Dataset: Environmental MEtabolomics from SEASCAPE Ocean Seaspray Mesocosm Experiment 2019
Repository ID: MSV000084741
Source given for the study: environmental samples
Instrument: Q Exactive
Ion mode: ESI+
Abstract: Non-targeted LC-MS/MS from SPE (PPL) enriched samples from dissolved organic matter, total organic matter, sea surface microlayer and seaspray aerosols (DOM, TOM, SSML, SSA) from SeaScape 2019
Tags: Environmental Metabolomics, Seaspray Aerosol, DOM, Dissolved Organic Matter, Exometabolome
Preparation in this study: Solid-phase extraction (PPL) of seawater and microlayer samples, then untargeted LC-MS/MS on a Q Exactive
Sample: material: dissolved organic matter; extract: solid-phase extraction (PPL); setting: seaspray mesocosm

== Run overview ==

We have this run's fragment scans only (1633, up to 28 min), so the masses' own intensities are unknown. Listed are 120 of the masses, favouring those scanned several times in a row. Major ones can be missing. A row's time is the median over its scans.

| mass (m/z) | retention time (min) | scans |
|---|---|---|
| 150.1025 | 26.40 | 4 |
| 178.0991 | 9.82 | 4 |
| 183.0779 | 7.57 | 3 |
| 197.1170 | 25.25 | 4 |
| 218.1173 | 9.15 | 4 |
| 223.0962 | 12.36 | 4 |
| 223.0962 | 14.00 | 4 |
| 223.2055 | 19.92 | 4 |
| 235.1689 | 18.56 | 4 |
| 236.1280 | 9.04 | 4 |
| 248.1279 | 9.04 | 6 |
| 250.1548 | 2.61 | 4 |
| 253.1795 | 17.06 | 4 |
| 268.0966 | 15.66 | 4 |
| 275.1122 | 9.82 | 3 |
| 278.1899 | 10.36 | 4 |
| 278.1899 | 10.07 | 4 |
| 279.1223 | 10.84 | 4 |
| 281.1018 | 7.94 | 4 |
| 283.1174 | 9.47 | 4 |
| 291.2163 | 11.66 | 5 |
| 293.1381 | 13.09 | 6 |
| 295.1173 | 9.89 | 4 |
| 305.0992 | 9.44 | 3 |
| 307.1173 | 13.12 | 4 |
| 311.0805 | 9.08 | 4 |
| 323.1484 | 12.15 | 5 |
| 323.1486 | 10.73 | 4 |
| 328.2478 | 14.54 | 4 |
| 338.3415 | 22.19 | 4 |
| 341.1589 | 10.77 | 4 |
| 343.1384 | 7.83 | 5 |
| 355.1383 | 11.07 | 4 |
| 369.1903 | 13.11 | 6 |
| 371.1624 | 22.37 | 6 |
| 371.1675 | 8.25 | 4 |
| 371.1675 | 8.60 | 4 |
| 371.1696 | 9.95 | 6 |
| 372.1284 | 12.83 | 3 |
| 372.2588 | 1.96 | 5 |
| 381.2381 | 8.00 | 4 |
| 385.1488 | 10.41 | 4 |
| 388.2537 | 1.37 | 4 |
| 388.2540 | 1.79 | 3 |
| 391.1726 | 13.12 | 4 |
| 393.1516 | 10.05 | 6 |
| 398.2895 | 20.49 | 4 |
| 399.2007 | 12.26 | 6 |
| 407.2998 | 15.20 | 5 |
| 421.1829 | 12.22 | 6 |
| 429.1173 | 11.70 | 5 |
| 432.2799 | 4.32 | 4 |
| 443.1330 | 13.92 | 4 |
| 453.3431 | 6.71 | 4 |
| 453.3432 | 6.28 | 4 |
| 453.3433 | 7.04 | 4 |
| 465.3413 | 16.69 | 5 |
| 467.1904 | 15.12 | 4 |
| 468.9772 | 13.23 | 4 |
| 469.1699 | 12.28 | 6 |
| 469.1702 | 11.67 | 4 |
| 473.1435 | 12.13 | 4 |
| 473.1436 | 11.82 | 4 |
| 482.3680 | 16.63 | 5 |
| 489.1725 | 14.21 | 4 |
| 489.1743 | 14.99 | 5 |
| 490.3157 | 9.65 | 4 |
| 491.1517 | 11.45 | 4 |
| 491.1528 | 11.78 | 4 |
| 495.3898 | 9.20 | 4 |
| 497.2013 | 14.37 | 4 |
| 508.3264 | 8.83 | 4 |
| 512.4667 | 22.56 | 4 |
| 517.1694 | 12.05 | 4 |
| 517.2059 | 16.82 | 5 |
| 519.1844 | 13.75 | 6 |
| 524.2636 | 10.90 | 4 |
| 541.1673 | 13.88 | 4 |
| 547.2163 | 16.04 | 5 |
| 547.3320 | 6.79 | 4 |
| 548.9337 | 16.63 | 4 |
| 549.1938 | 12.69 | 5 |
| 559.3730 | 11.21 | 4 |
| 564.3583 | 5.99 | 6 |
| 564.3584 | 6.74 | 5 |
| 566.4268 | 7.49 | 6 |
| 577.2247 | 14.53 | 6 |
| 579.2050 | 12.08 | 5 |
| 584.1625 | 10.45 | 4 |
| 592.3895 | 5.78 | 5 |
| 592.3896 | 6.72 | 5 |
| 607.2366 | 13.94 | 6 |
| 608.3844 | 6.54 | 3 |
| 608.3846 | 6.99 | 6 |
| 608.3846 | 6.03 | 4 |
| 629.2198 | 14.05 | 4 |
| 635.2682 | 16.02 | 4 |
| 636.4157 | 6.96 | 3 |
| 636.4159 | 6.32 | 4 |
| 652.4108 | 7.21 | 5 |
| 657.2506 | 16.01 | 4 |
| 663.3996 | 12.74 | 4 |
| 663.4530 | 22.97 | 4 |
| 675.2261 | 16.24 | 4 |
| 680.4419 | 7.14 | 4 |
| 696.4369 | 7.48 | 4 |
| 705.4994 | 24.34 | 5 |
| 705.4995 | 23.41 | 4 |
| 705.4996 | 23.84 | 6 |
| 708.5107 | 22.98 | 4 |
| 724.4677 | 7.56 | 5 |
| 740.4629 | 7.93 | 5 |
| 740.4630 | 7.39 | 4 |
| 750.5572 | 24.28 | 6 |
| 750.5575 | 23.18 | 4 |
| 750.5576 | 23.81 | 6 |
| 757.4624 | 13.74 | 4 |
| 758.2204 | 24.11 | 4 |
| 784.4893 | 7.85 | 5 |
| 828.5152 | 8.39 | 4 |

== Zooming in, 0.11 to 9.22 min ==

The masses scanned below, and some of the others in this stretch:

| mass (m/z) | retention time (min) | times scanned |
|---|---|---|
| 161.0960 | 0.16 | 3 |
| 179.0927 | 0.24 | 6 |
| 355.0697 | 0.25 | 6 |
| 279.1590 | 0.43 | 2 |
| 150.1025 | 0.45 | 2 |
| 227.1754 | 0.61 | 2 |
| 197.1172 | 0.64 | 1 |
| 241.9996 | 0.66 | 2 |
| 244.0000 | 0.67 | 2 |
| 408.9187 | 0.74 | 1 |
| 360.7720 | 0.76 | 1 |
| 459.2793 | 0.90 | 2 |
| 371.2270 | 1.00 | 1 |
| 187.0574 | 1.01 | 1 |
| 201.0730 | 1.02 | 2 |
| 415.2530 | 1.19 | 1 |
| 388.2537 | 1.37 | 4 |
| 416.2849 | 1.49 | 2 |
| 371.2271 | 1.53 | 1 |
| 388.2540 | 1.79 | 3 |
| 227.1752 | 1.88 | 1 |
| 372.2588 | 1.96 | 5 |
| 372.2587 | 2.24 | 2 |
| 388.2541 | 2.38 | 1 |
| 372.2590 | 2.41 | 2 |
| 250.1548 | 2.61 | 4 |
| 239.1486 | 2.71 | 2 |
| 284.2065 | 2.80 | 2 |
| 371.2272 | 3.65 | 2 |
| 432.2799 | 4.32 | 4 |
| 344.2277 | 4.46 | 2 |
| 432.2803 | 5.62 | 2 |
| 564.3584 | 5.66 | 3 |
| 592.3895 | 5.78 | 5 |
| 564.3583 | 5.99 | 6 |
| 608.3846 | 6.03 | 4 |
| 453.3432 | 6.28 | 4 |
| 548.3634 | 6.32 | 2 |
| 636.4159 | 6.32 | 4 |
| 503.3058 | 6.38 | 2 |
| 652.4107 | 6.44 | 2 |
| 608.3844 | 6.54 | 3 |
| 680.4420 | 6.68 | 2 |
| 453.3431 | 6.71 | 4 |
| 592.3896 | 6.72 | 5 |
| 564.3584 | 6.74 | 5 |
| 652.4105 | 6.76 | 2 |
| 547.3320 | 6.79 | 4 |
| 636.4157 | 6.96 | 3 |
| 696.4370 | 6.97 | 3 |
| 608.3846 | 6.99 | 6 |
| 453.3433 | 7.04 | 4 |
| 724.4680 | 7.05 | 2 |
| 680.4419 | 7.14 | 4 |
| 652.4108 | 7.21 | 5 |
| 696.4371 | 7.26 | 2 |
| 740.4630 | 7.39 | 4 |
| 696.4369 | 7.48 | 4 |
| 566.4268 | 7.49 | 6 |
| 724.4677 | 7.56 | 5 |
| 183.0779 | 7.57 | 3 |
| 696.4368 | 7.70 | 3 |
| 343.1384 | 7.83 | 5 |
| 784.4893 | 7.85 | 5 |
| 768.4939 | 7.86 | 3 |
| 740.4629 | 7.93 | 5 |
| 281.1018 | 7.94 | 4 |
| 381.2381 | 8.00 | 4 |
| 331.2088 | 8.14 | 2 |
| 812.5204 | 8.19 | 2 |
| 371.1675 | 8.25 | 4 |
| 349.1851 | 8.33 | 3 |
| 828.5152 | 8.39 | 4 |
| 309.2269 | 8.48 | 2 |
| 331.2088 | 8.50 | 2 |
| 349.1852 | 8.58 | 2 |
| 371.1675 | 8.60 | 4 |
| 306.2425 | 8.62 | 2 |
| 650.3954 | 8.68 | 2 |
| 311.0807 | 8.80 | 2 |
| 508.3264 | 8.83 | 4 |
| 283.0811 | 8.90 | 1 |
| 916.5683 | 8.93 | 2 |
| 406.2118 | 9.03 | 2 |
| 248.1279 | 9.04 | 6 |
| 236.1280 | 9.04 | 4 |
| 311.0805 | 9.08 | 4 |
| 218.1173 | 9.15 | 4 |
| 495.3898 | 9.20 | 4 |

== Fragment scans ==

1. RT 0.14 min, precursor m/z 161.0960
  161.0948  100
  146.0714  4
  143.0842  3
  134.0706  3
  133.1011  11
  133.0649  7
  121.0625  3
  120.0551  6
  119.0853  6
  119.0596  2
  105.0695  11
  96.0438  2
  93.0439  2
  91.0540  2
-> The ion is C11H13O+. This scan alone may not settle the call.
Annotated peaks: 91.0540 C7H7+ | 105.0695 C8H9+ | 119.0853 C9H11+ | 133.0649 C9H9O+ | 133.1011 C10H13+ | 146.0714 C10H10O+• | 161.0948 C11H13O+ (precursor)

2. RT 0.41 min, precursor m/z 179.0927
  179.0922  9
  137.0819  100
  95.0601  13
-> The ion is C8H11N4O+.
Annotated peaks: 95.0601 C5H7N2+ | 137.0819 C6H9N4+ | 179.0922 C8H11N4O+ (precursor)

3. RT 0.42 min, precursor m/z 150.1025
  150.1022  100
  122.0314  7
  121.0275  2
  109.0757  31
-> The ion is C8H12N3+. This scan alone may not settle the call.
Annotated peaks: 109.0757 C6H9N2+ | 150.1022 C8H12N3+ (precursor)

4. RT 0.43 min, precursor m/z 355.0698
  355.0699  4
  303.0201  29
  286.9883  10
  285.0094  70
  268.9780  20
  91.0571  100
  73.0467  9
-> Likely siloxane background ion.

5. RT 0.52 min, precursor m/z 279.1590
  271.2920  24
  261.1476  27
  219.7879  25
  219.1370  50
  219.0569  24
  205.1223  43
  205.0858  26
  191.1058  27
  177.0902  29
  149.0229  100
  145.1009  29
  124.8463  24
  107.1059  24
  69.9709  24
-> [M+H]+ of C16H22O4; a weak lead is Dibutyl phthalate, CCCCOC(=O)c1ccccc1C(=O)OCCCC or something close to it. Class: Benzene and substituted derivatives.
Structure candidates for C16H22O4 [M+H]+, most likely first: 0.39 Dibutyl phthalate, CCCCOC(=O)c1ccccc1C(=O)OCCCC | 0.04 Butyl isobutyl phthalate, CCCCOC(=O)c1ccccc1C(=O)OCC(C)C | 0.03 di-sec-butyl phthalate, CCC(C)OC(=O)c1ccccc1C(=O)OC(C)CC | 0.03 Diisobutyl phthalate, CC(C)COC(=O)c1ccccc1C(=O)OCC(C)C | 0.03 2-Methyl butyl propyl phthalate, CCCOC(=O)c1ccccc1C(=O)OCC(C)CC | 0.48 other
Annotated peaks: 145.1009 C11H13+ | 149.0229 C8H5O3+ | 177.0902 C11H13O2+ | 191.1058 C12H15O2+ | 205.0858 C12H13O3+ | 205.1223 C13H17O2+ | 219.1370 C14H19O2+ | 261.1476 C16H21O3+

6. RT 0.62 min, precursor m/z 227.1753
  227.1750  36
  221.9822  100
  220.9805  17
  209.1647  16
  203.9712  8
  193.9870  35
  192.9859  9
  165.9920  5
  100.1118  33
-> The ion is C12H23N2O2+. This scan alone may not settle the call. Some main peaks are unassigned, so the spectrum may be mixed.

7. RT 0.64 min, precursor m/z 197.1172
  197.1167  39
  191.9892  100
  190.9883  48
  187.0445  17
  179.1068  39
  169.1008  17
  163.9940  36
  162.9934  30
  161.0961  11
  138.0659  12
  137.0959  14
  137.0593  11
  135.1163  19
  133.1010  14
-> The ion is C11H17O3+.

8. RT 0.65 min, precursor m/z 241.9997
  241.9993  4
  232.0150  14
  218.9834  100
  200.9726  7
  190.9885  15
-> Likely inorganic or metal-containing ion.

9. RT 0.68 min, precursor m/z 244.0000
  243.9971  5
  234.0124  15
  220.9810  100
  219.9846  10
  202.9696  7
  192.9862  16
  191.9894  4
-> Likely inorganic or metal-containing ion.

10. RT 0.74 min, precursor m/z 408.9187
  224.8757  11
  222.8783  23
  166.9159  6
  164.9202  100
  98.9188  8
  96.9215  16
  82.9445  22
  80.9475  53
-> Likely inorganic or metal-containing ion.

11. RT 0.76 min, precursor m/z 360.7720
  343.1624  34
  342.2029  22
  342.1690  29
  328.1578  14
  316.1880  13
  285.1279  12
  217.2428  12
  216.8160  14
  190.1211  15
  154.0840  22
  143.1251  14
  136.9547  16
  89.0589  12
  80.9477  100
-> Likely inorganic or metal-containing ion. This scan alone may not settle the call.

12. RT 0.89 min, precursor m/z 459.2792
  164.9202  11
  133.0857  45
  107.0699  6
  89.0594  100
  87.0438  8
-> Likely decaethylene glycol, OCCOCCOCCOCCOCCOCCOCCOCCOCCOCCO or a close isomer (C20H42O11, [M+H]+). Class: Organooxygen compounds.
Structure candidates for C20H42O11 [M+H]+, most likely first: 0.45 decaethylene glycol, OCCOCCOCCOCCOCCOCCOCCOCCOCCOCCO | 0.55 other
Annotated peaks: 87.0438 C4H7O2+ | 89.0594 C4H9O2+ | 107.0699 C4H11O3+ | 133.0857 C6H13O3+

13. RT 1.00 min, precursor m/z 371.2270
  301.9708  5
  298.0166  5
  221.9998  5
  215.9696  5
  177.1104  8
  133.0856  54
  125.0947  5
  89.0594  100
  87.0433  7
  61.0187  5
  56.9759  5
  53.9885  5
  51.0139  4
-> Tentatively Octaethylene glycol, OCCOCCOCCOCCOCCOCCOCCOCCO (C16H34O9, [M+H]+). This scan alone may not settle the call.
Structure candidates for C16H34O9 [M+H]+, most likely first: 0.62 Octaethylene glycol, OCCOCCOCCOCCOCCOCCOCCOCCO | 0.38 other
Annotated peaks: 87.0433 C4H7O2+ | 89.0594 C4H9O2+ | 133.0856 C6H13O3+

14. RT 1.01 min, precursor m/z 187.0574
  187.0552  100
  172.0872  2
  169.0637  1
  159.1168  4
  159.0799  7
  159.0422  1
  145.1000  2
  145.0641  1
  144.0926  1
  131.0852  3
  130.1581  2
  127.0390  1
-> Likely inorganic or metal-containing ion. This scan alone may not settle the call.

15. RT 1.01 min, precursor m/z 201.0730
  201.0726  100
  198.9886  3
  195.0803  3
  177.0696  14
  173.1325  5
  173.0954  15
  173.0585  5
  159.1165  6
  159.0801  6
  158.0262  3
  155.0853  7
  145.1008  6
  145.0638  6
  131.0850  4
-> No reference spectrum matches. No confident formula. Fragments with one fitting formula: 155.0853 C12H11+.

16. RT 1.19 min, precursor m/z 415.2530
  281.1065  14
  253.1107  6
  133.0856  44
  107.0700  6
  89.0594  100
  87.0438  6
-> [M+H]+ of C18H38O10: Nonaethylene glycol, OCCOCCOCCOCCOCCOCCOCCOCCOCCO, or an isomer much like it. Class: Organooxygen compounds.
Structure candidates for C18H38O10 [M+H]+, most likely first: 0.46 Nonaethylene glycol, OCCOCCOCCOCCOCCOCCOCCOCCOCCO | 0.54 other
Annotated peaks: 87.0438 C4H7O2+ | 89.0594 C4H9O2+ | 107.0700 C4H11O3+ | 133.0856 C6H13O3+

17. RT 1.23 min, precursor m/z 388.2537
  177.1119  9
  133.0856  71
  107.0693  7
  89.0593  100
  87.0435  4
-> Best structure, with high confidence: Octaethylene glycol, OCCOCCOCCOCCOCCOCCOCCOCCO (C16H34O9, [M+NH4]+). Class: Organooxygen compounds.
Structure candidates for C16H34O9 [M+NH4]+, most likely first: 0.91 Octaethylene glycol, OCCOCCOCCOCCOCCOCCOCCOCCO | 0.09 other
Annotated peaks: 87.0435 C4H7O2+ | 89.0593 C4H9O2+ (piece *CCOCCO) | 107.0693 C4H11O3+ (piece *OCCOCCO) | 133.0856 C6H13O3+ (piece *CCOCCOCCO) | 177.1119 C8H17O4+ (piece *CCOCCOCCOCCO)

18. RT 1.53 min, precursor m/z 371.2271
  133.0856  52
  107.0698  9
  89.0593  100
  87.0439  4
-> [M+H]+ of C16H34O9: Octaethylene glycol, OCCOCCOCCOCCOCCOCCOCCOCCO, or an isomer much like it. Class: Organooxygen compounds.
Structure candidates for C16H34O9 [M+H]+, most likely first: 0.46 Octaethylene glycol, OCCOCCOCCOCCOCCOCCOCCOCCO | 0.54 other
Annotated peaks: 87.0439 C4H7O2+ | 89.0593 C4H9O2+ | 107.0698 C4H11O3+ | 133.0856 C6H13O3+

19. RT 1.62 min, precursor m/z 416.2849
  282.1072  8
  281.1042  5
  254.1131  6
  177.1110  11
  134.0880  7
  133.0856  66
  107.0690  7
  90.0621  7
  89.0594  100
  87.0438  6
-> C18H42NO9+; most likely C18H38O9 as [M+NH4]+. No structure assigned. Class: Organooxygen compounds.
Structure candidates for C18H38O9 [M+NH4]+, most likely first: 0.22 3,6,9,12,15,18,21,24-octaoxahexacosan-1-ol, CCOCCOCCOCCOCCOCCOCCOCCOCCO | 0.11 OCCOCCOCCOCCCCOCCOCCOCCOCCO | 0.67 other
Annotated peaks: 87.0438 C4H7O2+ | 89.0594 C4H9O2+ | 133.0856 C6H13O3+ | 177.1110 C8H17O4+

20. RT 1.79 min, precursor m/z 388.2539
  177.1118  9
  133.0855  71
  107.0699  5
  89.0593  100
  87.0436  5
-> Likely Octaethylene glycol, OCCOCCOCCOCCOCCOCCOCCOCCO (C16H34O9, [M+NH4]+). Class: Organooxygen compounds.
Structure candidates for C16H34O9 [M+NH4]+, most likely first: 0.90 Octaethylene glycol, OCCOCCOCCOCCOCCOCCOCCOCCO | 0.10 other
Annotated peaks: 87.0436 C4H7O2+ | 89.0593 C4H9O2+ (piece *CCOCCO) | 107.0699 C4H11O3+ (piece *OCCOCCO) | 133.0855 C6H13O3+ (piece *CCOCCOCCO) | 177.1118 C8H17O4+ (piece *CCOCCOCCOCCO)

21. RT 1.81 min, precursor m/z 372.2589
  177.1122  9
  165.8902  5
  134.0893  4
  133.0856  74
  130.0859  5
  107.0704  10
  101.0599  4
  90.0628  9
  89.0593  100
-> C16H38NO8+; most likely C16H34O8 as [M+NH4]+. No structure assigned. Class: Organooxygen compounds.
Annotated peaks: 89.0593 C4H9O2+ | 101.0599 C5H9O2+ | 107.0704 C4H11O3+ | 133.0856 C6H13O3+ | 177.1122 C8H17O4+

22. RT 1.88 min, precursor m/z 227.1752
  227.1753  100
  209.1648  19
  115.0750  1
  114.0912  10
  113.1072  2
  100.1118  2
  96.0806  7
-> The ion is C12H23N2O2+.
Annotated peaks: 96.0806 C6H10N+ | 100.1118 C6H14N+ | 113.1072 C6H13N2+ | 114.0912 C6H12NO+ | 115.0750 C6H11O2+ | 209.1648 C12H21N2O+ | 227.1753 C12H23N2O2+ (precursor)

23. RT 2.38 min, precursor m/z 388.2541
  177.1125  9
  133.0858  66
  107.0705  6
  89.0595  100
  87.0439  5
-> Best structure, with high confidence: Octaethylene glycol, OCCOCCOCCOCCOCCOCCOCCOCCO (C16H34O9, [M+NH4]+). Class: Organooxygen compounds.
Structure candidates for C16H34O9 [M+NH4]+, most likely first: 0.91 Octaethylene glycol, OCCOCCOCCOCCOCCOCCOCCOCCO | 0.09 other
Annotated peaks: 87.0439 C4H7O2+ | 89.0595 C4H9O2+ (piece *CCOCCO) | 107.0705 C4H11O3+ (piece *OCCOCCO) | 133.0858 C6H13O3+ (piece *CCOCCOCCO) | 177.1125 C8H17O4+ (piece *CCOCCOCCOCCO)

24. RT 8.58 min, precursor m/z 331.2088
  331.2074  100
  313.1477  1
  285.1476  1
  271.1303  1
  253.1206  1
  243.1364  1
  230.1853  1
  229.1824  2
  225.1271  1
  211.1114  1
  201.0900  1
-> The ion is C15H32NaO6+. Another ion of the same compound would help confirm this.

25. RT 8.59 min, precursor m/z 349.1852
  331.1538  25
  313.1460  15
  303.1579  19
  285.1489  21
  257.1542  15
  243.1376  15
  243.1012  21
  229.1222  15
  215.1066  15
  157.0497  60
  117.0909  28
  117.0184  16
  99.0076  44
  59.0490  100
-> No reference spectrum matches. No confident formula. Fragments with one fitting formula: 157.0497 C7H9O4+, 117.0909 C6H13O2+, 117.0184 C4H5O4+, 99.0076 C4H3O3+, 59.0490 C3H7O+.

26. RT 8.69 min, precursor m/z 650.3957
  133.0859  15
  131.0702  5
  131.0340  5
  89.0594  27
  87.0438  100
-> Likely CC(=O)OCCOCCOCCOCCOCCOCCOCCOCCOCCOCCOCCOCCOCCO (C28H56O15, [M+NH4]+). Class: Carboxylic acids and derivatives.
Structure candidates for C28H56O15 [M+NH4]+, most likely first: 0.75 CC(=O)OCCOCCOCCOCCOCCOCCOCCOCCOCCOCCOCCOCCOCCO | 0.25 other
Annotated peaks: 87.0438 C4H7O2+ | 89.0594 C4H9O2+ | 131.0340 C5H7O4+ | 131.0702 C6H11O3+ | 133.0859 C6H13O3+

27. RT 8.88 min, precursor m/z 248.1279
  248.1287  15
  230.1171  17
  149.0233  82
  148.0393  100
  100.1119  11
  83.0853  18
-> Likely 2-(cyclohexylcarbamoyl)benzoic acid, O=C(O)c1ccccc1C(=O)NC1CCCCC1 (C14H17NO3, [M+H]+). Class: Benzene and substituted derivatives.
Structure candidates for C14H17NO3 [M+H]+, most likely first: 0.76 2-(cyclohexylcarbamoyl)benzoic acid, O=C(O)c1ccccc1C(=O)NC1CCCCC1 | 0.24 other
Annotated peaks: 83.0853 C6H11+ (piece *C1CCCCC1) | 100.1119 C6H14N+ (piece *NC1CCCCC1) | 148.0393 C8H6NO2+ | 149.0233 C8H5O3+ (piece *C(=O)c1ccccc1C(=O)O) | 230.1171 C14H16NO2+ | 248.1287 C14H18NO3+ (precursor)

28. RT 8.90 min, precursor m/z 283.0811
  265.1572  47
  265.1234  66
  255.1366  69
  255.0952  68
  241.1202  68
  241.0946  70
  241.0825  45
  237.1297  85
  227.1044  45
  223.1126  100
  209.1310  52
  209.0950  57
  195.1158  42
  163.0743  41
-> The ion is C13H15O7+. This scan alone may not settle the call.

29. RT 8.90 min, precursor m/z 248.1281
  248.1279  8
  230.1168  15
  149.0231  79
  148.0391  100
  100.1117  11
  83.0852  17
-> Likely 2-(cyclohexylcarbamoyl)benzoic acid, O=C(O)c1ccccc1C(=O)NC1CCCCC1 (C14H17NO3, [M+H]+). Class: Benzene and substituted derivatives.
Structure candidates for C14H17NO3 [M+H]+, most likely first: 0.76 2-(cyclohexylcarbamoyl)benzoic acid, O=C(O)c1ccccc1C(=O)NC1CCCCC1 | 0.24 other
Annotated peaks: 83.0852 C6H11+ (piece *C1CCCCC1) | 100.1117 C6H14N+ (piece *NC1CCCCC1) | 148.0391 C8H6NO2+ | 149.0231 C8H5O3+ (piece *C(=O)c1ccccc1C(=O)O) | 230.1168 C14H16NO2+ | 248.1279 C14H18NO3+ (precursor)

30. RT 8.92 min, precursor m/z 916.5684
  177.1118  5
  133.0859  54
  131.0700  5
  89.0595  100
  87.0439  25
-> Likely OCCOCCOCCOCCOCCOCCOCCOCCOCCOCCOCCOCCOCCOCCOCCOCCOCCOCCOCCOCCO (C40H82O21, [M+NH4]+). Class: Organooxygen compounds.
Structure candidates for C40H82O21 [M+NH4]+, most likely first: 0.77 OCCOCCOCCOCCOCCOCCOCCOCCOCCOCCOCCOCCOCCOCCOCCOCCOCCOCCOCCOCCO | 0.23 other
Annotated peaks: 87.0439 C4H7O2+ | 89.0595 C4H9O2+ (piece *CCOCCO) | 131.0700 C6H11O3+ | 133.0859 C6H13O3+ (piece *CCOCCOCCO) | 177.1118 C8H17O4+ (piece *CCOCCOCCOCCO)

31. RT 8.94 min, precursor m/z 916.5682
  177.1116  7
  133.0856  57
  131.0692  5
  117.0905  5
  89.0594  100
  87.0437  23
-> Likely OCCOCCOCCOCCOCCOCCOCCOCCOCCOCCOCCOCCOCCOCCOCCOCCOCCOCCOCCOCCO (C40H82O21, [M+NH4]+). Class: Organooxygen compounds.
Structure candidates for C40H82O21 [M+NH4]+, most likely first: 0.77 OCCOCCOCCOCCOCCOCCOCCOCCOCCOCCOCCOCCOCCOCCOCCOCCOCCOCCOCCOCCO | 0.23 other
Annotated peaks: 87.0437 C4H7O2+ | 89.0594 C4H9O2+ (piece *CCOCCO) | 117.0905 C6H13O2+ | 131.0692 C6H11O3+ | 133.0856 C6H13O3+ (piece *CCOCCOCCO) | 177.1116 C8H17O4+ (piece *CCOCCOCCOCCO)

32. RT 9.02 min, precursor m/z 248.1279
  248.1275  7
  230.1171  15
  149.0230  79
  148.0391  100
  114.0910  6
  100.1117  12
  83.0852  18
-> Likely 2-(cyclohexylcarbamoyl)benzoic acid, O=C(O)c1ccccc1C(=O)NC1CCCCC1 (C14H17NO3, [M+H]+). Class: Benzene and substituted derivatives.
Structure candidates for C14H17NO3 [M+H]+, most likely first: 0.76 2-(cyclohexylcarbamoyl)benzoic acid, O=C(O)c1ccccc1C(=O)NC1CCCCC1 | 0.24 other
Annotated peaks: 83.0852 C6H11+ (piece *C1CCCCC1) | 100.1117 C6H14N+ (piece *NC1CCCCC1) | 114.0910 C6H12NO+ | 148.0391 C8H6NO2+ | 149.0230 C8H5O3+ (piece *C(=O)c1ccccc1C(=O)O) | 230.1171 C14H16NO2+ | 248.1275 C14H18NO3+ (precursor)

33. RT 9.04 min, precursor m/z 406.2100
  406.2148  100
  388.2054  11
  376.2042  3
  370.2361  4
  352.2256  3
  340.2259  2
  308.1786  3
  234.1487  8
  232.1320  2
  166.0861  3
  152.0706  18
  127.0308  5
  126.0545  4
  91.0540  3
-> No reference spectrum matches. No confident formula. Fragments with one fitting formula: 166.0861 C9H12NO2+, 152.0706 C8H10NO2+, 126.0545 C6H8NO2+, 91.0540 C7H7+. Often a marker: 91.0540 (benzyl or tropylium); isomers are possible.

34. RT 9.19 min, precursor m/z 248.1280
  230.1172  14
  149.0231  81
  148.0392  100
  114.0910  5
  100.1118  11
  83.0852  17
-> Likely 2-(cyclohexylcarbamoyl)benzoic acid, O=C(O)c1ccccc1C(=O)NC1CCCCC1 (C14H17NO3, [M+H]+). Class: Benzene and substituted derivatives.
Structure candidates for C14H17NO3 [M+H]+, most likely first: 0.76 2-(cyclohexylcarbamoyl)benzoic acid, O=C(O)c1ccccc1C(=O)NC1CCCCC1 | 0.24 other
Annotated peaks: 83.0852 C6H11+ (piece *C1CCCCC1) | 100.1118 C6H14N+ (piece *NC1CCCCC1) | 114.0910 C6H12NO+ | 148.0392 C8H6NO2+ | 149.0231 C8H5O3+ (piece *C(=O)c1ccccc1C(=O)O) | 230.1172 C14H16NO2+

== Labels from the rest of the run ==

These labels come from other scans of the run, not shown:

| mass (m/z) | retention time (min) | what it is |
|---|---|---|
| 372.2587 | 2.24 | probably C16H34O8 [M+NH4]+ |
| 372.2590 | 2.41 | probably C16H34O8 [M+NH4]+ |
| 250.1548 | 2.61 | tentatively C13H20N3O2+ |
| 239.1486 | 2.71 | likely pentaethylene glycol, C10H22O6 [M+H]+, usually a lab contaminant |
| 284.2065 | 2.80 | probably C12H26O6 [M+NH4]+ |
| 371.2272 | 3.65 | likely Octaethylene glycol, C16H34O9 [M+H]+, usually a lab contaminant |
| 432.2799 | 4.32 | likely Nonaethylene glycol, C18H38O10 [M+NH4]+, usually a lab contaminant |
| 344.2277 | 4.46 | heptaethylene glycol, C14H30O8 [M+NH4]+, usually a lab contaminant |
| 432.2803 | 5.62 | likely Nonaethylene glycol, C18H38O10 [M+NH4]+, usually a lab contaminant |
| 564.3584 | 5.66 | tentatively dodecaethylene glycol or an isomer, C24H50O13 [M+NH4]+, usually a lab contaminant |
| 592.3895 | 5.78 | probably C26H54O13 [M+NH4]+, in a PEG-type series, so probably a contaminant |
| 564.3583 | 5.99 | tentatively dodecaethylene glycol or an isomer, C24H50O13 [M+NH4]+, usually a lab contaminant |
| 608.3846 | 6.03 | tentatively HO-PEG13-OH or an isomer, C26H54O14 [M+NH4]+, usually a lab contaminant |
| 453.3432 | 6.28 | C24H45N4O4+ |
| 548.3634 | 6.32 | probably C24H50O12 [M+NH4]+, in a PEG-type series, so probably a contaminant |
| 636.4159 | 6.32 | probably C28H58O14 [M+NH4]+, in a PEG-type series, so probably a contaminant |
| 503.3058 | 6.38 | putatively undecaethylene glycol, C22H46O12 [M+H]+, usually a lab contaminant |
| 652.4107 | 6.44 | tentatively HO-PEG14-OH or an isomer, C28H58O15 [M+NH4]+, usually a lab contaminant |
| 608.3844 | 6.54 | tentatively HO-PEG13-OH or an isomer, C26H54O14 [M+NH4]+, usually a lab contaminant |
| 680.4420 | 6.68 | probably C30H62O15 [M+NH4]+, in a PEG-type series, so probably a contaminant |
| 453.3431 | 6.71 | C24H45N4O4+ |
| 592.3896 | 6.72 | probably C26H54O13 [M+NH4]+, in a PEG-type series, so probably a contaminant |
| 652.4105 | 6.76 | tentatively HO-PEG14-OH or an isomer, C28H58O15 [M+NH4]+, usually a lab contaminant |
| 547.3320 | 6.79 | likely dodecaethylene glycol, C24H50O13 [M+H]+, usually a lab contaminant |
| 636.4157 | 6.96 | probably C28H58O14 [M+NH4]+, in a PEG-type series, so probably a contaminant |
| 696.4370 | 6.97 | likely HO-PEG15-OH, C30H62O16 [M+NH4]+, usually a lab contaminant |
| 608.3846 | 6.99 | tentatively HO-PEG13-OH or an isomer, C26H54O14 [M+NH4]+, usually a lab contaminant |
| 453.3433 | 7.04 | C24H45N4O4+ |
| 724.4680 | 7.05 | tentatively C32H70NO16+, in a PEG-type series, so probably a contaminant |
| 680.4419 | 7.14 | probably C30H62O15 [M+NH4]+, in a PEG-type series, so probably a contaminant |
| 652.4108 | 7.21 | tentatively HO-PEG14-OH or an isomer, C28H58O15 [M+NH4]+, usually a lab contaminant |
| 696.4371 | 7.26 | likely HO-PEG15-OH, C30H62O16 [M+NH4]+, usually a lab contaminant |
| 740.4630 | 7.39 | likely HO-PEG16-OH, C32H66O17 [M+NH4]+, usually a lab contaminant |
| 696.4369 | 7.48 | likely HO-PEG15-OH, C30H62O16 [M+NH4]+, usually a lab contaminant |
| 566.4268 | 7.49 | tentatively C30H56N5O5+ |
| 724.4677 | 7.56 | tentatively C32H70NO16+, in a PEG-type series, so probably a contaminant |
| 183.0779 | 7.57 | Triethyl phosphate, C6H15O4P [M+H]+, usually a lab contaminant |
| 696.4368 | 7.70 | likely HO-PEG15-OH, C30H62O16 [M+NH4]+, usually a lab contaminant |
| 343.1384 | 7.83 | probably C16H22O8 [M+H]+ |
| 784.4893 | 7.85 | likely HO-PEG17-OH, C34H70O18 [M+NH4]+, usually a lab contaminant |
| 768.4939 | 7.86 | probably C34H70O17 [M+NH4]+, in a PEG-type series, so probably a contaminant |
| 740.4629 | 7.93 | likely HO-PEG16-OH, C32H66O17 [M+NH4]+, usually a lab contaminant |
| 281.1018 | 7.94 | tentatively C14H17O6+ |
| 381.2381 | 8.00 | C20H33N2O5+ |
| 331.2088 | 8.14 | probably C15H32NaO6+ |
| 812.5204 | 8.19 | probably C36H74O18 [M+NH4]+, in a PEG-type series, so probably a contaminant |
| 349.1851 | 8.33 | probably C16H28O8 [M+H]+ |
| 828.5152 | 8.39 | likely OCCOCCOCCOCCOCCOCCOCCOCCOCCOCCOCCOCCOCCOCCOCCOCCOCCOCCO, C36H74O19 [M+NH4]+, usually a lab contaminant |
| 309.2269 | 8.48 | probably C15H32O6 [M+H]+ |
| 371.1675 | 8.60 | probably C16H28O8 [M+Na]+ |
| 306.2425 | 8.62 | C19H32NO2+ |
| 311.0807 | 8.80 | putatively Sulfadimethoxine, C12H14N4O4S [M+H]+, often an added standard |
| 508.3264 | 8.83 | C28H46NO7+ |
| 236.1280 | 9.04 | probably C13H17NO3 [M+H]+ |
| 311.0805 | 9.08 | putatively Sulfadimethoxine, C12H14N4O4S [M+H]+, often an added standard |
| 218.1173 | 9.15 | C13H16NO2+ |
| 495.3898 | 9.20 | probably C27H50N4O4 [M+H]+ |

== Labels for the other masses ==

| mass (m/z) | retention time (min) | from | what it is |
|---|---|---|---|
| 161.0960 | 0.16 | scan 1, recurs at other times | probably C11H13O+ (perhaps background, or a peak's tail) |
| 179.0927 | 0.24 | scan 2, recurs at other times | C8H11N4O+ (perhaps background, or a peak's tail) |
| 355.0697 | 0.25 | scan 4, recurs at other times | probably a siloxane background ion (perhaps background, or a peak's tail) |
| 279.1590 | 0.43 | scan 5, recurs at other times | tentatively Dibutyl phthalate or an isomer, C16H22O4 [M+H]+, usually a lab contaminant (perhaps background, or a peak's tail) |
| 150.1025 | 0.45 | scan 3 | probably C8H12N3+ |
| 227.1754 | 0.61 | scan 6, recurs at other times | probably C12H23N2O2+ (the spectrum may be mixed) (perhaps background, or a peak's tail) |
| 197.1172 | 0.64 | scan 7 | probably C11H17O3+ |
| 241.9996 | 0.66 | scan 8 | probably an inorganic or metal-containing ion |
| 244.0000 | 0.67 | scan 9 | probably an inorganic or metal-containing ion |
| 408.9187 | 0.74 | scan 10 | probably an inorganic or metal-containing ion |
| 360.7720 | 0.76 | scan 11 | probably an inorganic or metal-containing ion |
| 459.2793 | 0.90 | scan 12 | likely decaethylene glycol or an isomer, C20H42O11 [M+H]+, usually a lab contaminant |
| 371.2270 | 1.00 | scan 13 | tentatively Octaethylene glycol, C16H34O9 [M+H]+, usually a lab contaminant |
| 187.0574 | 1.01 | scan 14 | probably an inorganic or metal-containing ion |
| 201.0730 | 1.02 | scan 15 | unknown |
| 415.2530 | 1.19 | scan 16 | Nonaethylene glycol or an isomer, C18H38O10 [M+H]+, usually a lab contaminant |
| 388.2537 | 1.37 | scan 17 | Octaethylene glycol, C16H34O9 [M+NH4]+, usually a lab contaminant |
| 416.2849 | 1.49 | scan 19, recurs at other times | probably C18H38O9 [M+NH4]+ (perhaps background, or a peak's tail) |
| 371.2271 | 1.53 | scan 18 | Octaethylene glycol or an isomer, C16H34O9 [M+H]+, usually a lab contaminant |
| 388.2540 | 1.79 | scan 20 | likely Octaethylene glycol, C16H34O9 [M+NH4]+, usually a lab contaminant |
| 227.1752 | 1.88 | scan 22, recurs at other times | C12H23N2O2+ (perhaps background, or a peak's tail) |
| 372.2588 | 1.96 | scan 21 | probably C16H34O8 [M+NH4]+ |
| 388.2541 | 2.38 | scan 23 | Octaethylene glycol, C16H34O9 [M+NH4]+, usually a lab contaminant |
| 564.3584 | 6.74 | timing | probably [M+NH4]+ of the molecule that gives 547.3320 (likely dodecaethylene glycol), usually a lab contaminant |
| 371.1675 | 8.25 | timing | probably [M+Na]+ of the molecule that gives 349.1851 (C16H28O8) |
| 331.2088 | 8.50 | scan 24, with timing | probably [M+Na]+ of the molecule that gives 309.2269 (C15H32O6) |
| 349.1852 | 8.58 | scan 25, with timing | probably [M+H]+ of the molecule that gives 371.1675 (C16H28O8) |
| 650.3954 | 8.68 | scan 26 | likely CC(=O)OCCOCCOCCOCCOCCOCCOCCOCCOCCOCCOCCOCCOCCO, C28H56O15 [M+NH4]+, usually a lab contaminant |
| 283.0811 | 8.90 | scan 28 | probably C13H15O7+ |
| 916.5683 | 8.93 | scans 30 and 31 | likely OCCOCCOCCOCCOCCOCCOCCOCCOCCOCCOCCOCCOCCOCCOCCOCCOCCOCCOCCOCCO, C40H82O21 [M+NH4]+, usually a lab contaminant |
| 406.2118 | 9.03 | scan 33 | unknown |
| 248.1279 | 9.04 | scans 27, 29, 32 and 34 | likely 2-(cyclohexylcarbamoyl)benzoic acid, C14H17NO3 [M+H]+ |

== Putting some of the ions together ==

- At 6.79 min, 2 masses probably come from one molecule, likely dodecaethylene glycol (C24H50O13), usually a lab contaminant: 547.3320 [M+H]+ and 564.3584 [M+NH4]+.
- At 8.33 min, 2 masses probably come from one molecule, C16H28O8: 349.1851 [M+H]+ and 371.1675 [M+Na]+.
- At 8.48 min, 2 masses probably come from one molecule, C15H32O6: 309.2269 [M+H]+ and 331.2088 [M+Na]+.
- At 8.60 min, 2 masses probably come from one molecule, C16H28O8: 371.1675 [M+Na]+ and 349.1852 [M+H]+.